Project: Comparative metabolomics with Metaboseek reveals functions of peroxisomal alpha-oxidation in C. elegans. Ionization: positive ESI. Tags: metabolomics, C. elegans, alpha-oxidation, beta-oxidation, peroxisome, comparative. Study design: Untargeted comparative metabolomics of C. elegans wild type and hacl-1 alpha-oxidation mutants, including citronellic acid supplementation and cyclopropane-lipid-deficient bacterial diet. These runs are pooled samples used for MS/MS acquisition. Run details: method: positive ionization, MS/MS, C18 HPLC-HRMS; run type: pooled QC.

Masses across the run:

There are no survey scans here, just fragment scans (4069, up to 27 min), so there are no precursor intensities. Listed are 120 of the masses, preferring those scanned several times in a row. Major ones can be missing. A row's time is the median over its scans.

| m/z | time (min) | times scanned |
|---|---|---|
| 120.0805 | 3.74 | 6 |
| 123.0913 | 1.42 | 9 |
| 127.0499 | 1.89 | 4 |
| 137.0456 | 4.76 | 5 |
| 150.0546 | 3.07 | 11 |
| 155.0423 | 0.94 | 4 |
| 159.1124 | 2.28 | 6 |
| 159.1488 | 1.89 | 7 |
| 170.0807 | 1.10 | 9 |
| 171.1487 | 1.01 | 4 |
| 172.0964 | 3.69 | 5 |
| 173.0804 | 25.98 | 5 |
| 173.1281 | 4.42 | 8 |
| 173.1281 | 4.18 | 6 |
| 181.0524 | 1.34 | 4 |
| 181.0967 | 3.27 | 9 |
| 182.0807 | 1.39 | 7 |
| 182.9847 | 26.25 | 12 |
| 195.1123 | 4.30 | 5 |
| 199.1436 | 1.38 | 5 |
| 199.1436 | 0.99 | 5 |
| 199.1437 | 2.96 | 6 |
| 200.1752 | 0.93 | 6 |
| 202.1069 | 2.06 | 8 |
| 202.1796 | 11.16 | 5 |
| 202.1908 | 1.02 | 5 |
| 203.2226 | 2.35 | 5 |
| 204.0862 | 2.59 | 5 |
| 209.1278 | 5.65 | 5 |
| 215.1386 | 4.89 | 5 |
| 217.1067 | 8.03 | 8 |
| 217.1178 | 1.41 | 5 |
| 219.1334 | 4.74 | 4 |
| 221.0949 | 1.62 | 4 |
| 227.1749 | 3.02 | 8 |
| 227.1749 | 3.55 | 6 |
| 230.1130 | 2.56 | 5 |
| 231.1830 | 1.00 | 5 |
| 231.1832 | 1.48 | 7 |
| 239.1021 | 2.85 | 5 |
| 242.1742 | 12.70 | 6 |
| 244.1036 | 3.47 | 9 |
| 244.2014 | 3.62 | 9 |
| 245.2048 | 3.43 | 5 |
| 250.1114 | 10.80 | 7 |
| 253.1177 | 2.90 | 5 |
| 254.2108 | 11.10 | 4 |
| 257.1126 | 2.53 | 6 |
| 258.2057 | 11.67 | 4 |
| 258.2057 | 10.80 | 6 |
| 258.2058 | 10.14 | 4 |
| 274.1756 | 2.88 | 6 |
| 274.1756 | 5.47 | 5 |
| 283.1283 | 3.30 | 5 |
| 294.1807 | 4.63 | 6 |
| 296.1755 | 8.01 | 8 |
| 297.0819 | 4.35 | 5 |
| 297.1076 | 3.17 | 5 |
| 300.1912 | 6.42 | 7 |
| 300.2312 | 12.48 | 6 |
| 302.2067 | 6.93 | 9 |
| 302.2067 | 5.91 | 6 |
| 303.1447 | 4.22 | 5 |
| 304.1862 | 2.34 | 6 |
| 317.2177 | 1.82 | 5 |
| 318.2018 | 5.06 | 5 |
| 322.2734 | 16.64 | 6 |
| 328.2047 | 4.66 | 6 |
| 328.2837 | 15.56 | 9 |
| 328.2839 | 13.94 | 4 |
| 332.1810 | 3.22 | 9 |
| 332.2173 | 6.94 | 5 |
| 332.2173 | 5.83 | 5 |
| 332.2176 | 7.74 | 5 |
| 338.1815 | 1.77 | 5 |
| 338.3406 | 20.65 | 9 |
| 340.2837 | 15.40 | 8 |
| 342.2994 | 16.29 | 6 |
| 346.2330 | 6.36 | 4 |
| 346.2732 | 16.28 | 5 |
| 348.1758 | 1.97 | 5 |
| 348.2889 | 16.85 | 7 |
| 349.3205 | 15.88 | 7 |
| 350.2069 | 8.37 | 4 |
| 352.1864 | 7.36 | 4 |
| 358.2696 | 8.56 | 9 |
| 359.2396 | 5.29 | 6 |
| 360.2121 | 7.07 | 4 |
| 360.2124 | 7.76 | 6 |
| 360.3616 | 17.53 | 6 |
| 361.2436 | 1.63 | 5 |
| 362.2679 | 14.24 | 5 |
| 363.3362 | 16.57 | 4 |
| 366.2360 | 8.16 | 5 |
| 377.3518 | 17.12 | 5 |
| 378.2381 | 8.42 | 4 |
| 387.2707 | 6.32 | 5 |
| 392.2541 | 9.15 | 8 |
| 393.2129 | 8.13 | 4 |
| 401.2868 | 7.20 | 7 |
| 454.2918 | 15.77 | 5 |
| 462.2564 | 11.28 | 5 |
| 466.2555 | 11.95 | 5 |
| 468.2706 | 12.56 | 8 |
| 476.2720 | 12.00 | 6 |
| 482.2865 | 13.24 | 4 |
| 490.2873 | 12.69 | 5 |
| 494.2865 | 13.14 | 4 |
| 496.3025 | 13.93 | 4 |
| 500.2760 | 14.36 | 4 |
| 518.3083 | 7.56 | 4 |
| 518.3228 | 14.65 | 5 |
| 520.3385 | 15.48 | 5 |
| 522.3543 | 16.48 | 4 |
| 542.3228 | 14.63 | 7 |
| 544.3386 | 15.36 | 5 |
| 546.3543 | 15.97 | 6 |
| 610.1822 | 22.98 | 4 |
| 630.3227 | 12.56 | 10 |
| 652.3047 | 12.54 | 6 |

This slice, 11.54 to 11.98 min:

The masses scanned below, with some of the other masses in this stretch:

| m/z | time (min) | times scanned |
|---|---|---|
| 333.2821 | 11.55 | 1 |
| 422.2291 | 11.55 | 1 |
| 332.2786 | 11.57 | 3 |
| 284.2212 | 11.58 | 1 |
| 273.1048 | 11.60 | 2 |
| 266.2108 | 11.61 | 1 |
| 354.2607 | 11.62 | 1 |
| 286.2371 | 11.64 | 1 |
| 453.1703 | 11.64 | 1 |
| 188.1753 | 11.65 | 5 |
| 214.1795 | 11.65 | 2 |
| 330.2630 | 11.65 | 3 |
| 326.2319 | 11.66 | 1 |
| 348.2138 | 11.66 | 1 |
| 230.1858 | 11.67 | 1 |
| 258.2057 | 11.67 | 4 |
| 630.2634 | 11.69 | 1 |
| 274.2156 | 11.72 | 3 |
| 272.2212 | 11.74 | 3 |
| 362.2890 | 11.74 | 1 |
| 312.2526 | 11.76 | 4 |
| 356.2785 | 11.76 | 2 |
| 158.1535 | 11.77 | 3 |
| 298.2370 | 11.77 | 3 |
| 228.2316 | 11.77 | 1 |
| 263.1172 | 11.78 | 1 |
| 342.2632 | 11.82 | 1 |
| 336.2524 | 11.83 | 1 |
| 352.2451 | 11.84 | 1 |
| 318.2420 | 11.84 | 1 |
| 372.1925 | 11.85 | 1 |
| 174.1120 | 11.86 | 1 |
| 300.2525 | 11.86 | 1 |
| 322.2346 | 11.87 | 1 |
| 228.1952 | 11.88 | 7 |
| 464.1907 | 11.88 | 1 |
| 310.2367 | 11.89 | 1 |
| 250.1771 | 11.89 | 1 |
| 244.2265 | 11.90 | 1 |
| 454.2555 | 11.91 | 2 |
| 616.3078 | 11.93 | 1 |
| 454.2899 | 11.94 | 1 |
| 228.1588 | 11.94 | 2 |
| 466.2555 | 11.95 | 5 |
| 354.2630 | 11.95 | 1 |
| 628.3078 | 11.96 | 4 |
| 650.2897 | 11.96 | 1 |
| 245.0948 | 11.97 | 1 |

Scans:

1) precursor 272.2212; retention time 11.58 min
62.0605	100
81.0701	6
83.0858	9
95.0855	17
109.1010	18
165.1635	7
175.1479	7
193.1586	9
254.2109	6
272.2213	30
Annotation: C15H30NO3+; most likely C15H29NO3 as [M+H]+. No structure assigned.
Structure candidates for C15H29NO3 [M+H]+, most likely first: CC(=O)CCCCCCCCCCC(=O)NCCO (in silico): 14%; none of these: 86%
Peak assignments: 62.0605 = C2H8NO+; 81.0701 = C6H9+; 83.0858 = C6H11+; 95.0855 = C7H11+; 109.1010 = C8H13+; 165.1635 = C12H21+; 175.1479 = C13H19+; 193.1586 = C13H21O+; 254.2109 = C15H28NO2+ (loss of H2O); 272.2213 = C15H30NO3+ (precursor)

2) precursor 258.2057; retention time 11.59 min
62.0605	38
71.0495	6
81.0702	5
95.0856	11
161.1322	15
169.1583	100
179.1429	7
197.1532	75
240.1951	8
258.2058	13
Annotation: C14H28NO3+; most likely C14H27NO3 as [M+H]+. No structure assigned.
Peak assignments: 62.0605 = C2H8NO+; 71.0495 = C4H7O+; 81.0702 = C6H9+; 95.0856 = C7H11+; 161.1322 = C12H17+; 169.1583 = C11H21O+ (loss of C3H7NO2); 179.1429 = C12H19O+; 197.1532 = C12H21O2+ (loss of C2H7NO); 240.1951 = C14H26NO2+ (loss of H2O); 258.2058 = C14H28NO3+ (precursor)

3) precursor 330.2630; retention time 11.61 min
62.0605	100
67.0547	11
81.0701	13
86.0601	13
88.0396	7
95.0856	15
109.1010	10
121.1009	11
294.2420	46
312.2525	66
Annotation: Tentatively the lipid NAE 16:1;O2 (C18H35NO4, [M+H]+).
Peak assignments: 62.0605 = C2H8NO+; 67.0547 = C5H7+; 81.0701 = C6H9+; 86.0601 = C4H8NO+; 88.0396 = C3H6NO2+; 95.0856 = C7H11+; 109.1010 = C8H13+; 121.1009 = C9H13+; 294.2420 = C18H32NO2+ (loss of 2 H2O); 312.2525 = C18H34NO3+ (loss of H2O)

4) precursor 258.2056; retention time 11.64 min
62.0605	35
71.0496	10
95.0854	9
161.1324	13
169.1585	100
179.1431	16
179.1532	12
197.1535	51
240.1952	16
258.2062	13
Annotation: C14H28NO3+; most likely C14H27NO3 as [M+H]+. No structure assigned.
Peak assignments: 62.0605 = C2H8NO+; 71.0496 = C4H7O+; 95.0854 = C7H11+; 161.1324 = C12H17+; 169.1585 = C11H21O+ (loss of C3H7NO2); 179.1431 = C12H19O+; 197.1535 = C12H21O2+ (loss of C2H7NO); 240.1952 = C14H26NO2+ (loss of H2O); 258.2062 = C14H28NO3+ (precursor)

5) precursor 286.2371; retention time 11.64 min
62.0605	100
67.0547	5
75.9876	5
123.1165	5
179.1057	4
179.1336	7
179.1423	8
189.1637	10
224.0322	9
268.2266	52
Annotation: C16H32NO3+; most likely C16H31NO3 as [M+H]+. No structure assigned.
Peak assignments: 62.0605 = C2H8NO+; 67.0547 = C5H7+; 123.1165 = C9H15+; 189.1637 = C14H21+; 268.2266 = C16H30NO2+ (loss of H2O)

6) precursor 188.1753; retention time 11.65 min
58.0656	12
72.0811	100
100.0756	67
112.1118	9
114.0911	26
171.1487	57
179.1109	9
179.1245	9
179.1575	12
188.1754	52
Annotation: Likely N8-Acetylspermidine, CC(=O)NCCCCNCCCN or a close isomer (C9H21N3O, [M+H]+). Class: Carboximidic acids and derivatives.
Peak assignments: 58.0656 = C3H8N+; 72.0811 = C4H10N+; 100.0756 = C5H10NO+ (loss of C4H12N2); 112.1118 = C7H14N+ (loss of C2H8N2O); 114.0911 = C6H12NO+ (loss of C3H10N2); 171.1487 = C9H19N2O+ (loss of NH3); 188.1754 = C9H22N3O+ (precursor)

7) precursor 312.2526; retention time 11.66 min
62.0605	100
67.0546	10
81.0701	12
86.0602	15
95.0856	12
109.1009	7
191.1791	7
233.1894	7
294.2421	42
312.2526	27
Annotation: Tentatively the lipid NAE 16:2;O (C18H33NO3, [M+H]+).
Peak assignments: 62.0605 = C2H8NO+; 67.0546 = C5H7+; 81.0701 = C6H9+; 86.0602 = C4H8NO+; 95.0856 = C7H11+; 109.1009 = C8H13+; 191.1791 = C14H23+; 233.1894 = C16H25O+; 294.2421 = C18H32NO2+ (loss of H2O); 312.2526 = C18H34NO3+ (precursor)

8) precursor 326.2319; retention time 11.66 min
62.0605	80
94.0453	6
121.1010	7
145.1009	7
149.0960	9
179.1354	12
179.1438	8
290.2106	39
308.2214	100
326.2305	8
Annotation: The ion is C18H32NO4+.
Peak assignments: 62.0605 = C2H8NO+; 121.1010 = C9H13+; 145.1009 = C11H13+; 149.0960 = C10H13O+; 290.2106 = C18H28NO2+ (loss of 2 H2O); 308.2214 = C18H30NO3+ (loss of H2O); 326.2305 = C18H32NO4+ (precursor)

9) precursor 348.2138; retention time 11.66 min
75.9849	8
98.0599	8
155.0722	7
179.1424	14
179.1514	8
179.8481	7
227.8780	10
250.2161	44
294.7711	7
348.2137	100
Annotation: The ion is C18H31NNaO4+. Another ion of the same compound would help confirm this.

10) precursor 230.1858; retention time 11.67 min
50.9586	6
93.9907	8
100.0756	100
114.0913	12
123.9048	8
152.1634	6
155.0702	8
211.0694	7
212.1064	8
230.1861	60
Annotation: Tentative composition C11H24N3O2+.
Peak assignments: 100.0756 = C5H10NO+; 114.0913 = C6H12NO+; 230.1861 = C11H24N3O2+ (precursor)

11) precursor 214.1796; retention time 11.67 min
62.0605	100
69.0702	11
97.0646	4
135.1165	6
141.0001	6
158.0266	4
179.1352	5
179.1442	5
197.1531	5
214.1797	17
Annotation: The ion is C12H24NO2+. Class: Organonitrogen compounds.
Peak assignments: 62.0605 = C2H8NO+; 69.0702 = C5H9+; 97.0646 = C6H9O+; 135.1165 = C10H15+; 197.1531 = C12H21O2+ (loss of NH3); 214.1797 = C12H24NO2+ (precursor)

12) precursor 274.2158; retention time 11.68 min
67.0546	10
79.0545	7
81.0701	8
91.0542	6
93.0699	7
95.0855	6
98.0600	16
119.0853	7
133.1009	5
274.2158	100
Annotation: The ion is C18H28NO+.
Peak assignments: 67.0546 = C5H7+; 79.0545 = C6H7+; 81.0701 = C6H9+; 91.0542 = C7H7+; 93.0699 = C7H9+; 95.0855 = C7H11+; 98.0600 = C5H8NO+; 119.0853 = C9H11+; 133.1009 = C10H13+; 274.2158 = C18H28NO+ (precursor)

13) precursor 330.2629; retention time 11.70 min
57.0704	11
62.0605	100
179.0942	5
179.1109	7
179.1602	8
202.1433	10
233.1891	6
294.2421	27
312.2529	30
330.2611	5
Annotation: C18H36NO4+; most likely C18H35NO4 as [M+H]+. No structure assigned.
Structure candidates for C18H35NO4 [M+H]+, most likely first: O=C(O)CCCCCCCCCCCCCCC(=O)NCCO (in silico): 14%; none of these: 86%
Peak assignments: 57.0704 = C4H9+; 62.0605 = C2H8NO+; 202.1433 = C10H20NO3+; 233.1891 = C16H25O+; 294.2421 = C18H32NO2+ (loss of 2 H2O); 312.2529 = C18H34NO3+ (loss of H2O); 330.2611 = C18H36NO4+ (precursor)

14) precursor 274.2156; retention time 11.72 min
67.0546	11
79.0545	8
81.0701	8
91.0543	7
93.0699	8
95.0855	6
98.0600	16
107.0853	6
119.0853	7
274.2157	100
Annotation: The ion is C18H28NO+.
Peak assignments: 67.0546 = C5H7+; 79.0545 = C6H7+; 81.0701 = C6H9+; 91.0543 = C7H7+; 93.0699 = C7H9+; 95.0855 = C7H11+; 98.0600 = C5H8NO+; 107.0853 = C8H11+; 119.0853 = C9H11+; 274.2157 = C18H28NO+ (precursor)

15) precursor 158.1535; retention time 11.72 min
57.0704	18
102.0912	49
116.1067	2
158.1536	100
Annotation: C9H20NO+; most likely C9H19NO as [M+H]+. No structure assigned.
Peak assignments: 57.0704 = C4H9+; 102.0912 = C5H12NO+ (loss of C4H8); 158.1536 = C9H20NO+ (precursor)

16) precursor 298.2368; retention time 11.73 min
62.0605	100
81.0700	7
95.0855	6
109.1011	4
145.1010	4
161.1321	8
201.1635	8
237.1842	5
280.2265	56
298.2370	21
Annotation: Tentatively the lipid NAE 15:2;O (C17H31NO3, [M+H]+).
Peak assignments: 62.0605 = C2H8NO+; 81.0700 = C6H9+; 95.0855 = C7H11+; 145.1010 = C11H13+; 161.1321 = C12H17+; 201.1635 = C15H21+; 237.1842 = C15H25O2+ (loss of C2H7NO); 280.2265 = C17H30NO2+ (loss of H2O); 298.2370 = C17H32NO3+ (precursor)

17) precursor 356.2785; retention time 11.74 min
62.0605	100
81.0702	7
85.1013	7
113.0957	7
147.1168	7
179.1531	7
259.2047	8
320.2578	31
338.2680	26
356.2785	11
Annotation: C20H38NO4+; most likely C20H37NO4 as [M+H]+. No structure assigned.
Peak assignments: 62.0605 = C2H8NO+; 81.0702 = C6H9+; 85.1013 = C6H13+; 113.0957 = C7H13O+; 147.1168 = C11H15+; 259.2047 = C18H27O+; 320.2578 = C20H34NO2+ (loss of 2 H2O); 338.2680 = C20H36NO3+ (loss of H2O); 356.2785 = C20H38NO4+ (precursor)

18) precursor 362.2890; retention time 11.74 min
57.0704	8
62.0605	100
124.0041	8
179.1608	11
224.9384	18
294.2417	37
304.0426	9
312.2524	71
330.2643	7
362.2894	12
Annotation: Tentative composition C19H40NO5+.
Peak assignments: 57.0704 = C4H9+; 62.0605 = C2H8NO+; 294.2417 = C18H32NO2+; 312.2524 = C18H34NO3+; 362.2894 = C19H40NO5+ (precursor)

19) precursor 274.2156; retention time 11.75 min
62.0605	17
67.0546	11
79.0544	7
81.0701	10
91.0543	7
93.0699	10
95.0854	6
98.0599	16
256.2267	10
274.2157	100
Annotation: The ion is C18H28NO+.
Peak assignments: 62.0605 = C2H8NO+; 67.0546 = C5H7+; 79.0544 = C6H7+; 81.0701 = C6H9+; 91.0543 = C7H7+; 93.0699 = C7H9+; 95.0854 = C7H11+; 98.0599 = C5H8NO+; 274.2157 = C18H28NO+ (precursor)

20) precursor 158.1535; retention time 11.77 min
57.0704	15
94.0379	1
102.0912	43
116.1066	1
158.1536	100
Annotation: C9H20NO+; most likely C9H19NO as [M+H]+. No structure assigned.
Peak assignments: 57.0704 = C4H9+; 102.0912 = C5H12NO+ (loss of C4H8); 158.1536 = C9H20NO+ (precursor)

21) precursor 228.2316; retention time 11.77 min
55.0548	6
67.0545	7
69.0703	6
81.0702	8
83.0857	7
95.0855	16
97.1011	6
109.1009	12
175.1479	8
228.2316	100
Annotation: C14H30NO+; most likely C14H29NO as [M+H]+. No structure assigned.
Structure candidates for C14H29NO [M+H]+, most likely first: 2-aminotetradec-3-en-1-ol, CCCCCCCCCCC=CC(N)CO: 26%; none of these: 74%
Peak assignments: 55.0548 = C4H7+; 67.0545 = C5H7+; 69.0703 = C5H9+; 81.0702 = C6H9+; 83.0857 = C6H11+; 95.0855 = C7H11+; 97.1011 = C7H13+; 109.1009 = C8H13+; 228.2316 = C14H30NO+ (precursor)

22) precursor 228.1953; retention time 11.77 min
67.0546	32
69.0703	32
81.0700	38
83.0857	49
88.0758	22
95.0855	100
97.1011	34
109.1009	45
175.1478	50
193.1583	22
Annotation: The ion is C13H26NO2+.
Peak assignments: 67.0546 = C5H7+; 69.0703 = C5H9+; 81.0700 = C6H9+; 83.0857 = C6H11+; 88.0758 = C4H10NO+; 95.0855 = C7H11+; 97.1011 = C7H13+; 109.1009 = C8H13+; 175.1478 = C13H19+ (loss of 2 H2O + NH3); 193.1583 = C13H21O+ (loss of H2O + NH3)

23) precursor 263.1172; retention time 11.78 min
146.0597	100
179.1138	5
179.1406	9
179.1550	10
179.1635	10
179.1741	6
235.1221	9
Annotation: C17H15N2O+; most likely C17H14N2O as [M+H]+. No structure assigned.
Peak assignments: 146.0597 = C9H8NO+; 235.1221 = C16H15N2+ (loss of CO)

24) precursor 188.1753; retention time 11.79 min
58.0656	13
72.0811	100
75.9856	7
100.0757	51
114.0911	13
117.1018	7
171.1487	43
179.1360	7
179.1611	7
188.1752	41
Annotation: C9H21N3O, [M+H]+: N1-Acetylspermidine or an isomer (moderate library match). CC(=O)NCCCNCCCCN.
Peak assignments: 58.0656 = C3H8N+; 72.0811 = C4H10N+; 100.0757 = C5H10NO+ (loss of C4H12N2); 114.0911 = C6H12NO+ (loss of C3H10N2); 117.1018 = C5H13N2O+ (loss of C4H9N); 171.1487 = C9H19N2O+ (loss of NH3); 188.1752 = C9H22N3O+ (precursor)

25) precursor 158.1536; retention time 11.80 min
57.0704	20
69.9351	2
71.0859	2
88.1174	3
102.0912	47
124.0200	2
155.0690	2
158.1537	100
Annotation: C9H20NO+; most likely C9H19NO as [M+H]+. No structure assigned.
Peak assignments: 57.0704 = C4H9+; 71.0859 = C5H11+ (loss of C4H9NO); 102.0912 = C5H12NO+ (loss of C4H8); 158.1537 = C9H20NO+ (precursor)

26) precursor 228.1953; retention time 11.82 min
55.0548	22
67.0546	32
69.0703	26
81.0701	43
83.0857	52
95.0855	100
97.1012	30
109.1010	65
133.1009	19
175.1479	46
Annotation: The ion is C13H26NO2+. Class: Fatty Acyls.
Peak assignments: 55.0548 = C4H7+; 67.0546 = C5H7+; 69.0703 = C5H9+; 81.0701 = C6H9+; 83.0857 = C6H11+; 95.0855 = C7H11+; 97.1012 = C7H13+; 109.1010 = C8H13+; 133.1009 = C10H13+; 175.1479 = C13H19+ (loss of 2 H2O + NH3)

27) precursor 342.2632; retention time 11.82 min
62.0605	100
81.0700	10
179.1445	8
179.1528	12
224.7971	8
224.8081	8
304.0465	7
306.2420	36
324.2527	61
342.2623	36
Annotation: The ion is C19H36NO4+.
Peak assignments: 62.0605 = C2H8NO+; 81.0700 = C6H9+; 306.2420 = C19H32NO2+ (loss of 2 H2O); 324.2527 = C19H34NO3+ (loss of H2O); 342.2623 = C19H36NO4+ (precursor)

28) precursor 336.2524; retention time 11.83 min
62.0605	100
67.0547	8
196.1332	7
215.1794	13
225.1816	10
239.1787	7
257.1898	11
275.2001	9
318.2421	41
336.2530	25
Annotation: Tentatively the lipid NAE 18:4;O (C20H33NO3, [M+H]+).
Peak assignments: 62.0605 = C2H8NO+; 67.0547 = C5H7+; 196.1332 = C11H18NO2+; 215.1794 = C16H23+; 239.1787 = C18H23+; 257.1898 = C18H25O+; 275.2001 = C18H27O2+ (loss of C2H7NO); 318.2421 = C20H32NO2+ (loss of H2O); 336.2530 = C20H34NO3+ (precursor)

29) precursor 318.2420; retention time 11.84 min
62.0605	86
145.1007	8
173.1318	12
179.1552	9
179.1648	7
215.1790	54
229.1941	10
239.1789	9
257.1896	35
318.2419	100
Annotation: N-acylethanolamine; NAE 18:5; C20H31NO2; [M+H]+.
Peak assignments: 62.0605 = C2H8NO+; 145.1007 = C11H13+; 173.1318 = C13H17+; 215.1790 = C16H23+; 229.1941 = C17H25+ (loss of C3H7NO2); 239.1789 = C18H23+; 257.1896 = C18H25O+ (loss of C2H7NO); 318.2419 = C20H32NO2+ (precursor)

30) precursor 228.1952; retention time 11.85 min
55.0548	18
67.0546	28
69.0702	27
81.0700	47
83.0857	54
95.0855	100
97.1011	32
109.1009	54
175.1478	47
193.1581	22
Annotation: The ion is C13H26NO2+. Class: Fatty Acyls.
Peak assignments: 55.0548 = C4H7+; 67.0546 = C5H7+; 69.0702 = C5H9+; 81.0700 = C6H9+; 83.0857 = C6H11+; 95.0855 = C7H11+; 97.1011 = C7H13+; 109.1009 = C8H13+; 175.1478 = C13H19+ (loss of 2 H2O + NH3); 193.1581 = C13H21O+ (loss of H2O + NH3)

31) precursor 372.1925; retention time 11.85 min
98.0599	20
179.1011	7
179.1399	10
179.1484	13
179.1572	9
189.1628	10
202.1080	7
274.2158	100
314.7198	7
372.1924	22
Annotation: Mass differences fit H3PO4 to 274.2158. By mass alone: 98.0599 C5H8NO+.

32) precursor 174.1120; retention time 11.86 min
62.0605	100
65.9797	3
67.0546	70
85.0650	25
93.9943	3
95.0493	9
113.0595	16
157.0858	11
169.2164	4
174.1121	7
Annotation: C8H16NO3+; most likely C8H15NO3 as [M+H]+. No structure assigned.
Structure candidates for C8H15NO3 [M+H]+, most likely first: O=CCCCCC(=O)NCCO (in silico): 6%; 5-hydroxy-N-(2-hydroxyethyl)-2-methylpent-2-enamide, CC(=CCCO)C(=O)NCCO: 6%; none of these: 88%
Peak assignments: 62.0605 = C2H8NO+; 67.0546 = C5H7+; 85.0650 = C5H9O+ (loss of C3H7NO2); 95.0493 = C6H7O+; 113.0595 = C6H9O2+ (loss of C2H7NO); 157.0858 = C8H13O3+ (loss of NH3); 174.1121 = C8H16NO3+ (precursor)

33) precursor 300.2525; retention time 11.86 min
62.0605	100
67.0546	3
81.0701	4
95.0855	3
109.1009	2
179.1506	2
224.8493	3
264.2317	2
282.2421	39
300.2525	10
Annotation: Tentatively the lipid NAE 15:1;O (C17H33NO3, [M+H]+).
Peak assignments: 62.0605 = C2H8NO+; 81.0701 = C6H9+; 282.2421 = C17H32NO2+ (loss of H2O); 300.2525 = C17H34NO3+ (precursor)

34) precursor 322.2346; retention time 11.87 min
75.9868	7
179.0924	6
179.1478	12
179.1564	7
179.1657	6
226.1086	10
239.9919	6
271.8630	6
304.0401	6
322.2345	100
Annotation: The ion is C17H33NNaO3+. Another ion of the same compound would help confirm this.

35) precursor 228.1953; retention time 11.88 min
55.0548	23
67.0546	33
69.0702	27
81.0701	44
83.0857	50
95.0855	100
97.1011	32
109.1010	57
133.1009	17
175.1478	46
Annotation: The ion is C13H26NO2+.
Peak assignments: 55.0548 = C4H7+; 67.0546 = C5H7+; 69.0702 = C5H9+; 81.0701 = C6H9+; 83.0857 = C6H11+; 95.0855 = C7H11+; 97.1011 = C7H13+; 109.1010 = C8H13+; 133.1009 = C10H13+; 175.1478 = C13H19+ (loss of 2 H2O + NH3)

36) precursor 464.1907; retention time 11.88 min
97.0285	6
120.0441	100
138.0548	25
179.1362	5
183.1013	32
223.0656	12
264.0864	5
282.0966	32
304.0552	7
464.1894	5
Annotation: Tentative formulas, best first: C23H30NO9+, score 0.65. Assuming C23H30NO9+: assigned product ions: 282.0966 C13H16NO6+, 264.0864 C13H14NO5+, 183.1013 C10H15O3+, 97.0285 C5H5O2+.

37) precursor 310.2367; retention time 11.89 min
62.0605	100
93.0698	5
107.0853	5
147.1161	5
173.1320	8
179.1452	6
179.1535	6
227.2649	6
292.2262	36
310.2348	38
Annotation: The ion is C18H32NO3+.
Peak assignments: 62.0605 = C2H8NO+; 93.0698 = C7H9+; 107.0853 = C8H11+; 147.1161 = C11H15+; 292.2262 = C18H30NO2+ (loss of H2O); 310.2348 = C18H32NO3+ (precursor)

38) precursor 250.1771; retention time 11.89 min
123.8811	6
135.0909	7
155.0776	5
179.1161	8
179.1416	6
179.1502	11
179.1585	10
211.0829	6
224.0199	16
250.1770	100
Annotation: The ion is C13H25NNaO2+. Another ion of the same compound would help confirm this.

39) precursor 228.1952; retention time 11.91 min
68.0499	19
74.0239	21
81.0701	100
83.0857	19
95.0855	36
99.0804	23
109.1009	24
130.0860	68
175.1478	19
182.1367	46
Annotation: The ion is C13H26NO2+.
Peak assignments: 68.0499 = C4H6N+; 74.0239 = C2H4NO2+; 81.0701 = C6H9+; 83.0857 = C6H11+; 95.0855 = C7H11+; 99.0804 = C6H11O+; 109.1009 = C8H13+; 130.0860 = C6H12NO2+ (loss of C7H14); 175.1478 = C13H19+ (loss of 2 H2O + NH3)

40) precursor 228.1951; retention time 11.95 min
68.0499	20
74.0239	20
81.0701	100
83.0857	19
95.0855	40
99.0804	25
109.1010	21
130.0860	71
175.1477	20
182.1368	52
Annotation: C13H26NO2+; most likely C13H25NO2 as [M+H]+. No structure assigned.
Peak assignments: 68.0499 = C4H6N+; 74.0239 = C2H4NO2+; 81.0701 = C6H9+; 83.0857 = C6H11+; 95.0855 = C7H11+; 99.0804 = C6H11O+; 109.1010 = C8H13+; 130.0860 = C6H12NO2+ (loss of C7H14); 175.1477 = C13H19+ (loss of 2 H2O + NH3)

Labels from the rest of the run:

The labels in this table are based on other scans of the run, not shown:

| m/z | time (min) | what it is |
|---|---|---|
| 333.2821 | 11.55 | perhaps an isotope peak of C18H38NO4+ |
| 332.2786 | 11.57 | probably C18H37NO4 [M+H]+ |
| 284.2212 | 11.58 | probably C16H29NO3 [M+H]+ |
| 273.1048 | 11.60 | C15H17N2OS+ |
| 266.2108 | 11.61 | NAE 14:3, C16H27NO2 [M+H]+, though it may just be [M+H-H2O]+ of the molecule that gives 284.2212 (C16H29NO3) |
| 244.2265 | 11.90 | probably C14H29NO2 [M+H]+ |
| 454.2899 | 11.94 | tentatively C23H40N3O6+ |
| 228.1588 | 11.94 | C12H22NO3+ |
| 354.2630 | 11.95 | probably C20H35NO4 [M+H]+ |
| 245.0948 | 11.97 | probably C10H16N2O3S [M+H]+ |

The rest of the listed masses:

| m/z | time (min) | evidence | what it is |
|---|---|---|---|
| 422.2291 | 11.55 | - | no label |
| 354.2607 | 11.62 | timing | probably [M+Na]+ of the molecule that gives 332.2786 (C18H37NO4) |
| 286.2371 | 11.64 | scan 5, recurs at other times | probably C16H31NO3 [M+H]+ (perhaps background, or a peak's tail) |
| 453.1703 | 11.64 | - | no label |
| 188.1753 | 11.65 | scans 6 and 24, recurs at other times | likely N8-Acetylspermidine or an isomer, C9H21N3O [M+H]+ (perhaps background, or a peak's tail) |
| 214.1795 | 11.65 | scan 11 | C12H24NO2+ |
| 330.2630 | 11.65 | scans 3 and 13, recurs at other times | tentatively NAE 16:1;O2, C18H35NO4 [M+H]+ (perhaps background, or a peak's tail) |
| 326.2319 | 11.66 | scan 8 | C18H32NO4+ |
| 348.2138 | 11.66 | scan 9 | probably C18H31NNaO4+ |
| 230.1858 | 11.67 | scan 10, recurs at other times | tentatively C11H24N3O2+ (perhaps background, or a peak's tail) |
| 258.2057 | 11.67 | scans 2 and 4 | probably C14H27NO3 [M+H]+ |
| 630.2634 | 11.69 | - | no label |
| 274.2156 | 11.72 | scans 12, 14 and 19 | C18H28NO+ |
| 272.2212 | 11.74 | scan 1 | probably C15H29NO3 [M+H]+ |
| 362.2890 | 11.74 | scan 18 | tentatively C19H40NO5+ |
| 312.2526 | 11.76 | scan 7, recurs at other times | tentatively NAE 16:2;O, C18H33NO3 [M+H]+ (perhaps background, or a peak's tail) |
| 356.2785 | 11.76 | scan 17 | probably C20H37NO4 [M+H]+ |
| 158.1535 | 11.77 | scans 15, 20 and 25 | probably C9H19NO [M+H]+ |
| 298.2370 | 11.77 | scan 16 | tentatively NAE 15:2;O, C17H31NO3 [M+H]+ |
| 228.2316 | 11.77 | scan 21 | probably C14H29NO [M+H]+ |
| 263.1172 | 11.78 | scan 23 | probably C17H14N2O [M+H]+ |
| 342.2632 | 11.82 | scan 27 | C19H36NO4+ |
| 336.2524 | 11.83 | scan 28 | tentatively NAE 18:4;O, C20H33NO3 [M+H]+ |
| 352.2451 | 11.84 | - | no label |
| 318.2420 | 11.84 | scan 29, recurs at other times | NAE 18:5, C20H31NO2 [M+H]+ (perhaps background, or a peak's tail) |
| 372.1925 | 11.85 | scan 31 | no label |
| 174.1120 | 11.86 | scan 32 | probably C8H15NO3 [M+H]+ |
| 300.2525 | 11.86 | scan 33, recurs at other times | tentatively NAE 15:1;O, C17H33NO3 [M+H]+ (perhaps background, or a peak's tail) |
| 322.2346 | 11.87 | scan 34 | probably C17H33NNaO3+ |
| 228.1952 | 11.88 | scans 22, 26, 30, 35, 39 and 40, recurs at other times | probably C13H25NO2 [M+H]+ (perhaps background, or a peak's tail) |
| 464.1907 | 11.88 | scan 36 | no label |
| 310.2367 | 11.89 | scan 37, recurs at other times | C18H32NO3+ (perhaps background, or a peak's tail) |
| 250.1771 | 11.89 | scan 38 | probably C13H25NNaO2+ |
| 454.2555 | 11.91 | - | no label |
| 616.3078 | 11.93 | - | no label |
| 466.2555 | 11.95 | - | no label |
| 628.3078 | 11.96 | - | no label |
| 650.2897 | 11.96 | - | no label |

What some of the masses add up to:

- At 11.57 min, 2 masses probably come from one molecule, C18H37NO4: 332.2786 [M+H]+ and 354.2607 [M+Na]+.